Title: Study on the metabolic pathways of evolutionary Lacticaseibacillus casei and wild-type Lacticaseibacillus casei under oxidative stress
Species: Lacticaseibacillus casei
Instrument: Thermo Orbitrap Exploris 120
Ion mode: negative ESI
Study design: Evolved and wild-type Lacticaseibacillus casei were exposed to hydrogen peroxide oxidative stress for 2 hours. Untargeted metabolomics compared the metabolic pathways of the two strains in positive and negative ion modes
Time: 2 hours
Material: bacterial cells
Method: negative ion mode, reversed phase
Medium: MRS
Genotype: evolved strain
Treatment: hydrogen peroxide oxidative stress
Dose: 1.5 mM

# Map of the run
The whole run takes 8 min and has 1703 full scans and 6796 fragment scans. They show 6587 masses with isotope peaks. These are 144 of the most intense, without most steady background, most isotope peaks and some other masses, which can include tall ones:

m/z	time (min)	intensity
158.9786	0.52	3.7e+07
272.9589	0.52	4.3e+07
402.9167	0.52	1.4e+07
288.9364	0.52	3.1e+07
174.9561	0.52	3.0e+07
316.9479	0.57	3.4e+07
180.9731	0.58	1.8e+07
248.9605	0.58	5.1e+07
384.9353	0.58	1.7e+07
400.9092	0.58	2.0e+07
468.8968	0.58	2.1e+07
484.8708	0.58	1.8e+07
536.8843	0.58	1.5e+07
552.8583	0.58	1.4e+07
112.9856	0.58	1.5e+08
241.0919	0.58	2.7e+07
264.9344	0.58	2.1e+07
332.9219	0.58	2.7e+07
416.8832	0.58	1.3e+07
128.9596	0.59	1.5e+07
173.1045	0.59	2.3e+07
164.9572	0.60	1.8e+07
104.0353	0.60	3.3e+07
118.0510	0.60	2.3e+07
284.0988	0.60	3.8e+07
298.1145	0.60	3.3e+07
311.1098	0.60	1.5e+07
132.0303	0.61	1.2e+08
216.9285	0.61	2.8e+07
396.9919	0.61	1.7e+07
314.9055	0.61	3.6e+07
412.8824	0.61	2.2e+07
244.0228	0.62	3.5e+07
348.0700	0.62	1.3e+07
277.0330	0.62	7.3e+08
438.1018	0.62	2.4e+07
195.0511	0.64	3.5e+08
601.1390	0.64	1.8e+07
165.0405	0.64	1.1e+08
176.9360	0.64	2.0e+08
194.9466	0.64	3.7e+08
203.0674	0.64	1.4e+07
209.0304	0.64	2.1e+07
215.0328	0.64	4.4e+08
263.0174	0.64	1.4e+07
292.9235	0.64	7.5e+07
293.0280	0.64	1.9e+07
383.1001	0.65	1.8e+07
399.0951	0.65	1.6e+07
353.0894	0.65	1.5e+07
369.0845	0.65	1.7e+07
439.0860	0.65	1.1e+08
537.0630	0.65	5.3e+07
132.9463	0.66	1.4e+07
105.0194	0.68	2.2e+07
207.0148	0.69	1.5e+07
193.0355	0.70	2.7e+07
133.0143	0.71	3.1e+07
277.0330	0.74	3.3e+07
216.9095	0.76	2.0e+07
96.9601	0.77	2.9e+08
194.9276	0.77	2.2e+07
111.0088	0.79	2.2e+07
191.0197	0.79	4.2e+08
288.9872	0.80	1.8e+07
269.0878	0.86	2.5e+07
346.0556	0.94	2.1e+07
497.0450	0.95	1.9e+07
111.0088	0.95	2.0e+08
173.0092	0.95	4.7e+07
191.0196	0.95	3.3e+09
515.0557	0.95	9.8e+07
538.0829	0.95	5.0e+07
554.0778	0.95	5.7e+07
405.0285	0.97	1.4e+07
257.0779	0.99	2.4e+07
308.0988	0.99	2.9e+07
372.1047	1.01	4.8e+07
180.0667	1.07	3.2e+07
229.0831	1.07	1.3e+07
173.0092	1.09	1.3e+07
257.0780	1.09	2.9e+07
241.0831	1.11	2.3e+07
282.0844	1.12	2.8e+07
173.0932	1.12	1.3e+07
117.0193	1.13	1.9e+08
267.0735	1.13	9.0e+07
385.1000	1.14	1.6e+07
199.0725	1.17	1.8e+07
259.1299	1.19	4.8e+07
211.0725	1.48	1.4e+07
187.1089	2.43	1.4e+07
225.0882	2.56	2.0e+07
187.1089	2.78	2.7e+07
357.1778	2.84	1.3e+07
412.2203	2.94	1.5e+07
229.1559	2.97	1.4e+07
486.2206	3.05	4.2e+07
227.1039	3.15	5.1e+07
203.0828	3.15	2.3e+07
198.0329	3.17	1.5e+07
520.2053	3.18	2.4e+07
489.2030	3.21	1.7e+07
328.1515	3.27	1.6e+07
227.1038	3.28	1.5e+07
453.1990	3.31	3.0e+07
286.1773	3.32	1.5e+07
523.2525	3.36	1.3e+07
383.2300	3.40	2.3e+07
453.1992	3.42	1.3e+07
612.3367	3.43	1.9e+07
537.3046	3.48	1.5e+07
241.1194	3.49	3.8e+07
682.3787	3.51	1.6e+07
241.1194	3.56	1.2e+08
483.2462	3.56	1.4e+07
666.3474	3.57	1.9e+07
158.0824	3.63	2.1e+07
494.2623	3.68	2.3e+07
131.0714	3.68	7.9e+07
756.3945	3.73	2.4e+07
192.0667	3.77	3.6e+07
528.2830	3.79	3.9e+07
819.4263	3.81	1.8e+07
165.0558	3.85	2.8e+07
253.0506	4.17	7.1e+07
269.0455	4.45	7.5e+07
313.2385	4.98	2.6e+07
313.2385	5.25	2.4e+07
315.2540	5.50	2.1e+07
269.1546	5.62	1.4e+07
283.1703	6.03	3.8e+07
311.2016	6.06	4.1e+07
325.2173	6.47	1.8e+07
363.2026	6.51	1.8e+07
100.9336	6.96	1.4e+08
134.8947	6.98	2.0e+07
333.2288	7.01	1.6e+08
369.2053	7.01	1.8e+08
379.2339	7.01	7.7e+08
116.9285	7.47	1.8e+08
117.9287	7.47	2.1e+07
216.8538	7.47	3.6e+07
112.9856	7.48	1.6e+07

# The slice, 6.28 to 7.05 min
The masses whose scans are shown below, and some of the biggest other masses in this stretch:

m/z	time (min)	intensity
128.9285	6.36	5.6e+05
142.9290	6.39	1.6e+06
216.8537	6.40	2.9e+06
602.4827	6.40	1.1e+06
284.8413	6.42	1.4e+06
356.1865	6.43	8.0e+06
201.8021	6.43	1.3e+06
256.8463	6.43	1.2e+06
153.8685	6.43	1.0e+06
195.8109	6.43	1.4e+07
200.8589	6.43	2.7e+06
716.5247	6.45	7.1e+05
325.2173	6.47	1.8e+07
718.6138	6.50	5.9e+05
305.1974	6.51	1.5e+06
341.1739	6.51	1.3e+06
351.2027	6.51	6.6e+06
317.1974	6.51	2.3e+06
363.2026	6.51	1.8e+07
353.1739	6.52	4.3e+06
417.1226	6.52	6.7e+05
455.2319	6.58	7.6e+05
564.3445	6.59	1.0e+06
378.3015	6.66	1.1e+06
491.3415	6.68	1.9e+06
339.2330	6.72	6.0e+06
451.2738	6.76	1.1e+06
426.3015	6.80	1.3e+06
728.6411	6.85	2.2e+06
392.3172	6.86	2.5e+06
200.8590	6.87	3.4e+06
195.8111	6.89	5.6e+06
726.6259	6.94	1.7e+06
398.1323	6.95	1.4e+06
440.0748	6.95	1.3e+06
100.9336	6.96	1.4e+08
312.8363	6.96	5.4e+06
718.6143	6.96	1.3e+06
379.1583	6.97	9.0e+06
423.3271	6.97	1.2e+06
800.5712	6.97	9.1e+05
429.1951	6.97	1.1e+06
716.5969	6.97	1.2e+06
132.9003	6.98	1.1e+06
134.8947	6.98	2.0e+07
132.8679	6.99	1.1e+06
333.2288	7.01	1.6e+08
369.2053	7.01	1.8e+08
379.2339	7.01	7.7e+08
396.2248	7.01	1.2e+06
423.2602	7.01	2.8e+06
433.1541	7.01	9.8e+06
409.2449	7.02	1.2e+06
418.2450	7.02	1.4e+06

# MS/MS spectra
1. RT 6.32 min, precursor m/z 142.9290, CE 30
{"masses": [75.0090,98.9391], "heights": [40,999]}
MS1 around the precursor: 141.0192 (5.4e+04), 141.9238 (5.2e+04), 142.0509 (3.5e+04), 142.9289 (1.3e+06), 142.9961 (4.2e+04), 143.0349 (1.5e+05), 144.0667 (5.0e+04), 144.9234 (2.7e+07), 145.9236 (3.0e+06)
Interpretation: Reads as inorganic or metal-containing ion. (p = 0.65)

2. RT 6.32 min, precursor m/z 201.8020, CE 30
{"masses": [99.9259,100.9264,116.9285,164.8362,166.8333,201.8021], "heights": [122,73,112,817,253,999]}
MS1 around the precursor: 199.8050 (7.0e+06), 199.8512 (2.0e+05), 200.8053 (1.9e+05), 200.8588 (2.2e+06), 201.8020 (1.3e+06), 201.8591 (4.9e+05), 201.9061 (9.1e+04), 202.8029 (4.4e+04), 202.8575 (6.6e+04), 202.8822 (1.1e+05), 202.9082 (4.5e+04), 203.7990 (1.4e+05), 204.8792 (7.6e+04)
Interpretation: Reads as inorganic or metal-containing ion. (p = 0.80)

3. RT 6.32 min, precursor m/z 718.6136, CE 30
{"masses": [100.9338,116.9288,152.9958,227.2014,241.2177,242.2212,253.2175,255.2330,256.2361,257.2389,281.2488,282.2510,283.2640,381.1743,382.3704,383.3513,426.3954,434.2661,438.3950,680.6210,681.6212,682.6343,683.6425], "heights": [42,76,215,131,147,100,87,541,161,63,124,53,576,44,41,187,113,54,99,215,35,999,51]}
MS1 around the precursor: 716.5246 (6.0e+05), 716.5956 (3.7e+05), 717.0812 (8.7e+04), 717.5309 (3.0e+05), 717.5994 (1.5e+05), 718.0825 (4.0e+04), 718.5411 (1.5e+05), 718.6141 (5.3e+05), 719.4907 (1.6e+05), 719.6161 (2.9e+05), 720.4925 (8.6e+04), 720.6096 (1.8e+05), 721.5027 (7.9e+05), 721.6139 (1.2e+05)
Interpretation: Likely formula C42H85NO5 ([M+Cl]-, ion C42H85ClNO5-). (p = 0.83).
Annotated peaks:
  682.6343 = C42H84NO5- (loss of HCl)
  426.3954 = C26H52NO3-
  283.2640 = C18H35O2-
  281.2488 = C18H33O2-
  255.2330 = C16H31O2-
  253.2175 = C16H29O2-
  241.2177 = C15H29O2-
  227.2014 = C14H27O2-
  152.9958 = C4H6ClO4-

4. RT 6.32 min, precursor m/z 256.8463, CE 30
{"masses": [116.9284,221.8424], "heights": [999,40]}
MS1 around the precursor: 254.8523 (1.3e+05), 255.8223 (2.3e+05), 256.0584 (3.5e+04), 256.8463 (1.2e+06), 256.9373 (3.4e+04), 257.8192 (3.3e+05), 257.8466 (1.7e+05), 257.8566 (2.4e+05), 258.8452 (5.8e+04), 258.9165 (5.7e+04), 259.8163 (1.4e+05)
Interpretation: Reads as inorganic or metal-containing ion. (p = 0.80)

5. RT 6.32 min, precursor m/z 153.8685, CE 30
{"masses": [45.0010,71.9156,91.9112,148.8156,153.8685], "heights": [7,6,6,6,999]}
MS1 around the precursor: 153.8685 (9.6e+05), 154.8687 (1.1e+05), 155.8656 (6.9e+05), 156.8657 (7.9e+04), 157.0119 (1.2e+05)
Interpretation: Reads as inorganic or metal-containing ion. (p = 0.65)

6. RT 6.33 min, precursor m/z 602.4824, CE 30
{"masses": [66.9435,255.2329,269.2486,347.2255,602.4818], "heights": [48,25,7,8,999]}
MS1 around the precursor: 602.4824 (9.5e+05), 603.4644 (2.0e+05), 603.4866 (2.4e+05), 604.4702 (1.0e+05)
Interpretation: Best ion formula, uncertain: C34H68NO5S-.

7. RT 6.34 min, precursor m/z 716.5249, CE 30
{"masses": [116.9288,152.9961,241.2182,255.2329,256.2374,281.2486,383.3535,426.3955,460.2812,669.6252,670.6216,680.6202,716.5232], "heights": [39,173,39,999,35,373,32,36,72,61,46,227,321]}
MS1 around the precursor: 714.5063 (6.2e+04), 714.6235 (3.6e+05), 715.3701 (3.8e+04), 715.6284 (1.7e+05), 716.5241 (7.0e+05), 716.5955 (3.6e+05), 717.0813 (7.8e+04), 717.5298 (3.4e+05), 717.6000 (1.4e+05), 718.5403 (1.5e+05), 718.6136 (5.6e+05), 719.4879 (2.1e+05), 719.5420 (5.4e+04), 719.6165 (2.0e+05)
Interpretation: Likely formula C39H76NO8P ([M-H]-, ion C39H75NO8P-). (p = 0.99). Likely class: Glycerophospholipids.
Annotated peaks:
  716.5232 = C39H75NO8P- (precursor)
  281.2486 = C18H33O2-
  255.2329 = C16H31O2-
  152.9961 = C3H6O5P-
Ranked candidates for C39H76NO8P [M-H]-:
  LNAPE 16:0/N-18:1, CCCCCCCCC=CCCCCCCCC(=O)NCCOP(=O)(O)OCC(O)COC(=O)CCCCCCCCCCCCCCC 24%
  CCCCCCC=CCCCCCCCCCC(=O)OCC(O)COP(=O)(O)OCCNC(=O)CCCCCCCCCCCCCCC 3%
  none of these 73%

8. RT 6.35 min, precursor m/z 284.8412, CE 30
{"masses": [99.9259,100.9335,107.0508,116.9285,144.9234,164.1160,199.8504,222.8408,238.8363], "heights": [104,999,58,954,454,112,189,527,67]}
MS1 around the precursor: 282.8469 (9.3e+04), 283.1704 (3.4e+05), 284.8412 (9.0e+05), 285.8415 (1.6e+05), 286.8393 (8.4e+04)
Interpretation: Reads as inorganic or metal-containing ion. (p = 0.80)

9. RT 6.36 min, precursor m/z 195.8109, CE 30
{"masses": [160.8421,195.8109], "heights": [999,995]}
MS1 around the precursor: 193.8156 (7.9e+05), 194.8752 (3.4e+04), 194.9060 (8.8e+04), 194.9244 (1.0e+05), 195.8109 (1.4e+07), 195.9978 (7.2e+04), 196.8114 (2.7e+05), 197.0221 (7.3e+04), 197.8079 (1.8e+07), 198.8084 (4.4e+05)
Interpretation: Reads as inorganic or metal-containing ion. (p = 0.80)

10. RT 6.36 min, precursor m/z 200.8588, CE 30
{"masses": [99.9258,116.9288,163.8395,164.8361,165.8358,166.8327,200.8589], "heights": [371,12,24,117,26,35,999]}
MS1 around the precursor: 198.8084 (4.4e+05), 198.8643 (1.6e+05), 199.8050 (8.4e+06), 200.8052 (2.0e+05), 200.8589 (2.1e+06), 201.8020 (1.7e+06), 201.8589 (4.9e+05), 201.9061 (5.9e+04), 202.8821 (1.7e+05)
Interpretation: Reads as inorganic or metal-containing ion. (p = 0.80)

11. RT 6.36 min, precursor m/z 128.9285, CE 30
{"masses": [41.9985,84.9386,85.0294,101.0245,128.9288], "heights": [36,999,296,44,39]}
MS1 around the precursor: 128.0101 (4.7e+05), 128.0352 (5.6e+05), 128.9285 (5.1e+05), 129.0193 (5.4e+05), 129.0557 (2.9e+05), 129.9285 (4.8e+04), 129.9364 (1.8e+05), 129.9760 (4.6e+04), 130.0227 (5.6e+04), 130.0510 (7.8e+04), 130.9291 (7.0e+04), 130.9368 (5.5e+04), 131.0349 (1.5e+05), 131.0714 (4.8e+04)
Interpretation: Reads as inorganic or metal-containing ion. (p = 0.80) The spectrum may be mixed.

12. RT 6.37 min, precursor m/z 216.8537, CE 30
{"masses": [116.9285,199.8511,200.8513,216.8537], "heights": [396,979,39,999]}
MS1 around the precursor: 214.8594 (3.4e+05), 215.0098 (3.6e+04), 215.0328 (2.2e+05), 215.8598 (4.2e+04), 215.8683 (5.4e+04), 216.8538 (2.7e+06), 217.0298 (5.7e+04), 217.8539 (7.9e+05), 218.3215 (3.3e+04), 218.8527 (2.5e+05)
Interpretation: Reads as inorganic or metal-containing ion. (p = 0.80)

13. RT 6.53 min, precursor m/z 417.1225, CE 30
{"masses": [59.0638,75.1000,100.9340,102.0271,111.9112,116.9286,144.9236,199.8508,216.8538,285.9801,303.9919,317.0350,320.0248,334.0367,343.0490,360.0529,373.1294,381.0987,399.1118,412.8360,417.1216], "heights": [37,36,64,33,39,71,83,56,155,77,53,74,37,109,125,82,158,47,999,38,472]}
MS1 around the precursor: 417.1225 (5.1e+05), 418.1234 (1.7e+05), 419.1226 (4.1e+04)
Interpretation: Losses from the precursor: H2O to 399.1118. Tentative formulas, best first: C20H22FN4OS2-, score 0.79; C21H22ClN2O5-, score 0.08. The first would be C20H23FN4OS2 as [M-H]-. Under C20H22FN4OS2-: assigned product ions: 399.1118 C20H20FN4S2-, 343.0490 C16H12FN4S2-.

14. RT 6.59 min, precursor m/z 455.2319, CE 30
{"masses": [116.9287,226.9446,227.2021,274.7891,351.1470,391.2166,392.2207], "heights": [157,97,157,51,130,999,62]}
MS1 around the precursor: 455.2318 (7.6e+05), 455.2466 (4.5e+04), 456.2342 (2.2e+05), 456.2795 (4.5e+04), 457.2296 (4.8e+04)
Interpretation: Losses from the precursor: CH2O2 + H2O to 391.2166. Tentative formulas, best first: C22H36N2O6P-, score 0.19.

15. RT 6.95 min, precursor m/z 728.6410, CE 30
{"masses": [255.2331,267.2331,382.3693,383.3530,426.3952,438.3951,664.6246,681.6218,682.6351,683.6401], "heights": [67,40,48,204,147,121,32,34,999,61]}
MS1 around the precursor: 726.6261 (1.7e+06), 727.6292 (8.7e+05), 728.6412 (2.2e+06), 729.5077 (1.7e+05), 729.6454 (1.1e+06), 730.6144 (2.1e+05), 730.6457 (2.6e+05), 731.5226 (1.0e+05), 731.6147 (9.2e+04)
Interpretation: Composition C43H86NO7-; not identified further. (p = 0.98).
Annotated peaks:
  682.6351 = C42H84NO5- (loss of CH2O2)
  438.3951 = C27H52NO3-
  426.3952 = C26H52NO3-
  383.3530 = C24H47O3-
  382.3693 = C24H48NO2-
  255.2331 = C16H31O2-

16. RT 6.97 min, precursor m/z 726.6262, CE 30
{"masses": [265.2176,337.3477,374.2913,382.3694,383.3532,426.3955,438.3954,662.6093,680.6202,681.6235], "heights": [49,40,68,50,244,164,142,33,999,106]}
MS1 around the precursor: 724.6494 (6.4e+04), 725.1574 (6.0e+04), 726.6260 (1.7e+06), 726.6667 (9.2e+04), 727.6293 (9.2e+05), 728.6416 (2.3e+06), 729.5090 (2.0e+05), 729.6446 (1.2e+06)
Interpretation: Composition C43H84NO7-; not identified further. (p = 1.00).
Annotated peaks:
  680.6202 = C42H82NO5- (loss of CH2O2)
  438.3954 = C27H52NO3-
  426.3955 = C26H52NO3-
  383.3532 = C24H47O3-
  382.3694 = C24H48NO2-
  374.2913 = C20H40NO5-
  265.2176 = C17H29O2-

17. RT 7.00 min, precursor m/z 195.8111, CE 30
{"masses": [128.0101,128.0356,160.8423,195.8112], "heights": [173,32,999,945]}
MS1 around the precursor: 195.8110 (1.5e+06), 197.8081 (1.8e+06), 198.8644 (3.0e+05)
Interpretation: Reads as inorganic or metal-containing ion. This scan alone may not settle the call. (p = 0.78)

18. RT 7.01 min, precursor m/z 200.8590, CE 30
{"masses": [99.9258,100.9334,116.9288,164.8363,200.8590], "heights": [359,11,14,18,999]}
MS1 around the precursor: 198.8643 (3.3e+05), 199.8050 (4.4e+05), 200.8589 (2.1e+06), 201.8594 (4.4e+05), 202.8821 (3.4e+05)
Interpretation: Reads as inorganic or metal-containing ion. (p = 0.80)

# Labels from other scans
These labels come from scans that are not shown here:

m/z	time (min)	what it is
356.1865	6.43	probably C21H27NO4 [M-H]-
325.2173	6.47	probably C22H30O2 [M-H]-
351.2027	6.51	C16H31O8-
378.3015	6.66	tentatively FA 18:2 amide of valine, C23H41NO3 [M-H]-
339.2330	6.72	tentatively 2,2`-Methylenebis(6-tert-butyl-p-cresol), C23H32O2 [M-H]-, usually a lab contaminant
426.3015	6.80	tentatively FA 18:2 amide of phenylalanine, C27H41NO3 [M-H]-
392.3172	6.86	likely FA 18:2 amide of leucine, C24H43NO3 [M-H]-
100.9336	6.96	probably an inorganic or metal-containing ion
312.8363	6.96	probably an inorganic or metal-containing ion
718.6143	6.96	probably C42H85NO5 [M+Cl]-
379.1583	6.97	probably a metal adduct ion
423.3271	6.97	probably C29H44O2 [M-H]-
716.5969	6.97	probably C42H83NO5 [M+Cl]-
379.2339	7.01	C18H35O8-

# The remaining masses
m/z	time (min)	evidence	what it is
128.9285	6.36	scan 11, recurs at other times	probably an inorganic or metal-containing ion (perhaps background, or a peak's tail)
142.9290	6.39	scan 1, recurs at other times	probably an inorganic or metal-containing ion (perhaps background, or a peak's tail)
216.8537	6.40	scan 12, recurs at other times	probably an inorganic or metal-containing ion (perhaps background, or a peak's tail)
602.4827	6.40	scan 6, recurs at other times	tentatively C34H68NO5S- (perhaps background, or a peak's tail)
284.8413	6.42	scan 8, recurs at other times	probably an inorganic or metal-containing ion (perhaps background, or a peak's tail)
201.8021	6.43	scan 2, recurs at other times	probably an inorganic or metal-containing ion (perhaps background, or a peak's tail)
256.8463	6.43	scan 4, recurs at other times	probably an inorganic or metal-containing ion (perhaps background, or a peak's tail)
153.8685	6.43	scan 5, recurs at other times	probably an inorganic or metal-containing ion (perhaps background, or a peak's tail)
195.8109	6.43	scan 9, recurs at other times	probably an inorganic or metal-containing ion (perhaps background, or a peak's tail)
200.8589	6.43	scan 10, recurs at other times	probably an inorganic or metal-containing ion (perhaps background, or a peak's tail)
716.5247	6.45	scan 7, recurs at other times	probably C39H76NO8P [M-H]- (perhaps background, or a peak's tail)
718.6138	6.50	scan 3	probably C42H85NO5 [M+Cl]-
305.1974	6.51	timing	probably [M-H]- of the molecule that gives 351.2027 (C15H30O6)
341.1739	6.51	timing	probably [M+Cl]- of the molecule that gives 351.2027 (C15H30O6)
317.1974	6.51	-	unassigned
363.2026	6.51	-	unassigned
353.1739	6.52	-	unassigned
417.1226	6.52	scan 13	unassigned
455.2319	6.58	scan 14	unassigned
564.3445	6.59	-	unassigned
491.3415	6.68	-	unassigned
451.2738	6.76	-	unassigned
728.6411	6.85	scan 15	C43H86NO7-
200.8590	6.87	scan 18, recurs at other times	probably an inorganic or metal-containing ion (perhaps background, or a peak's tail)
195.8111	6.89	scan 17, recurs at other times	probably an inorganic or metal-containing ion (perhaps background, or a peak's tail)
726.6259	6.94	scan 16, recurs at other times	C43H84NO7- (perhaps background, or a peak's tail)
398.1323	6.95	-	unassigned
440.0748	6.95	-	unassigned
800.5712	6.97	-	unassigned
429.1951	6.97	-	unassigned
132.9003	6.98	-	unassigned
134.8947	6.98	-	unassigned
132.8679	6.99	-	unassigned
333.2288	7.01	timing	probably [M-H]- of the molecule that gives 379.2339 (C17H34O6)
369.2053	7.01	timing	probably [M+Cl]- of the molecule that gives 379.2339 (C17H34O6)
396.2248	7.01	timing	probably [M+NO3]- of the molecule that gives 379.2339 (C17H34O6)
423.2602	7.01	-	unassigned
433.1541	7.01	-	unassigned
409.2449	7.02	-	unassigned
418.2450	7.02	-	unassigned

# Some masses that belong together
- At 6.51 min, 3 masses probably come from one molecule, C15H30O6: 351.2027 [M+HCOO]-, 305.1974 [M-H]- and 341.1739 [M+Cl]-.
- At 7.01 min, 4 masses probably come from one molecule, C17H34O6: 379.2339 [M+HCOO]-, 333.2288 [M-H]-, 369.2053 [M+Cl]- and 396.2248 [M+NO3]-.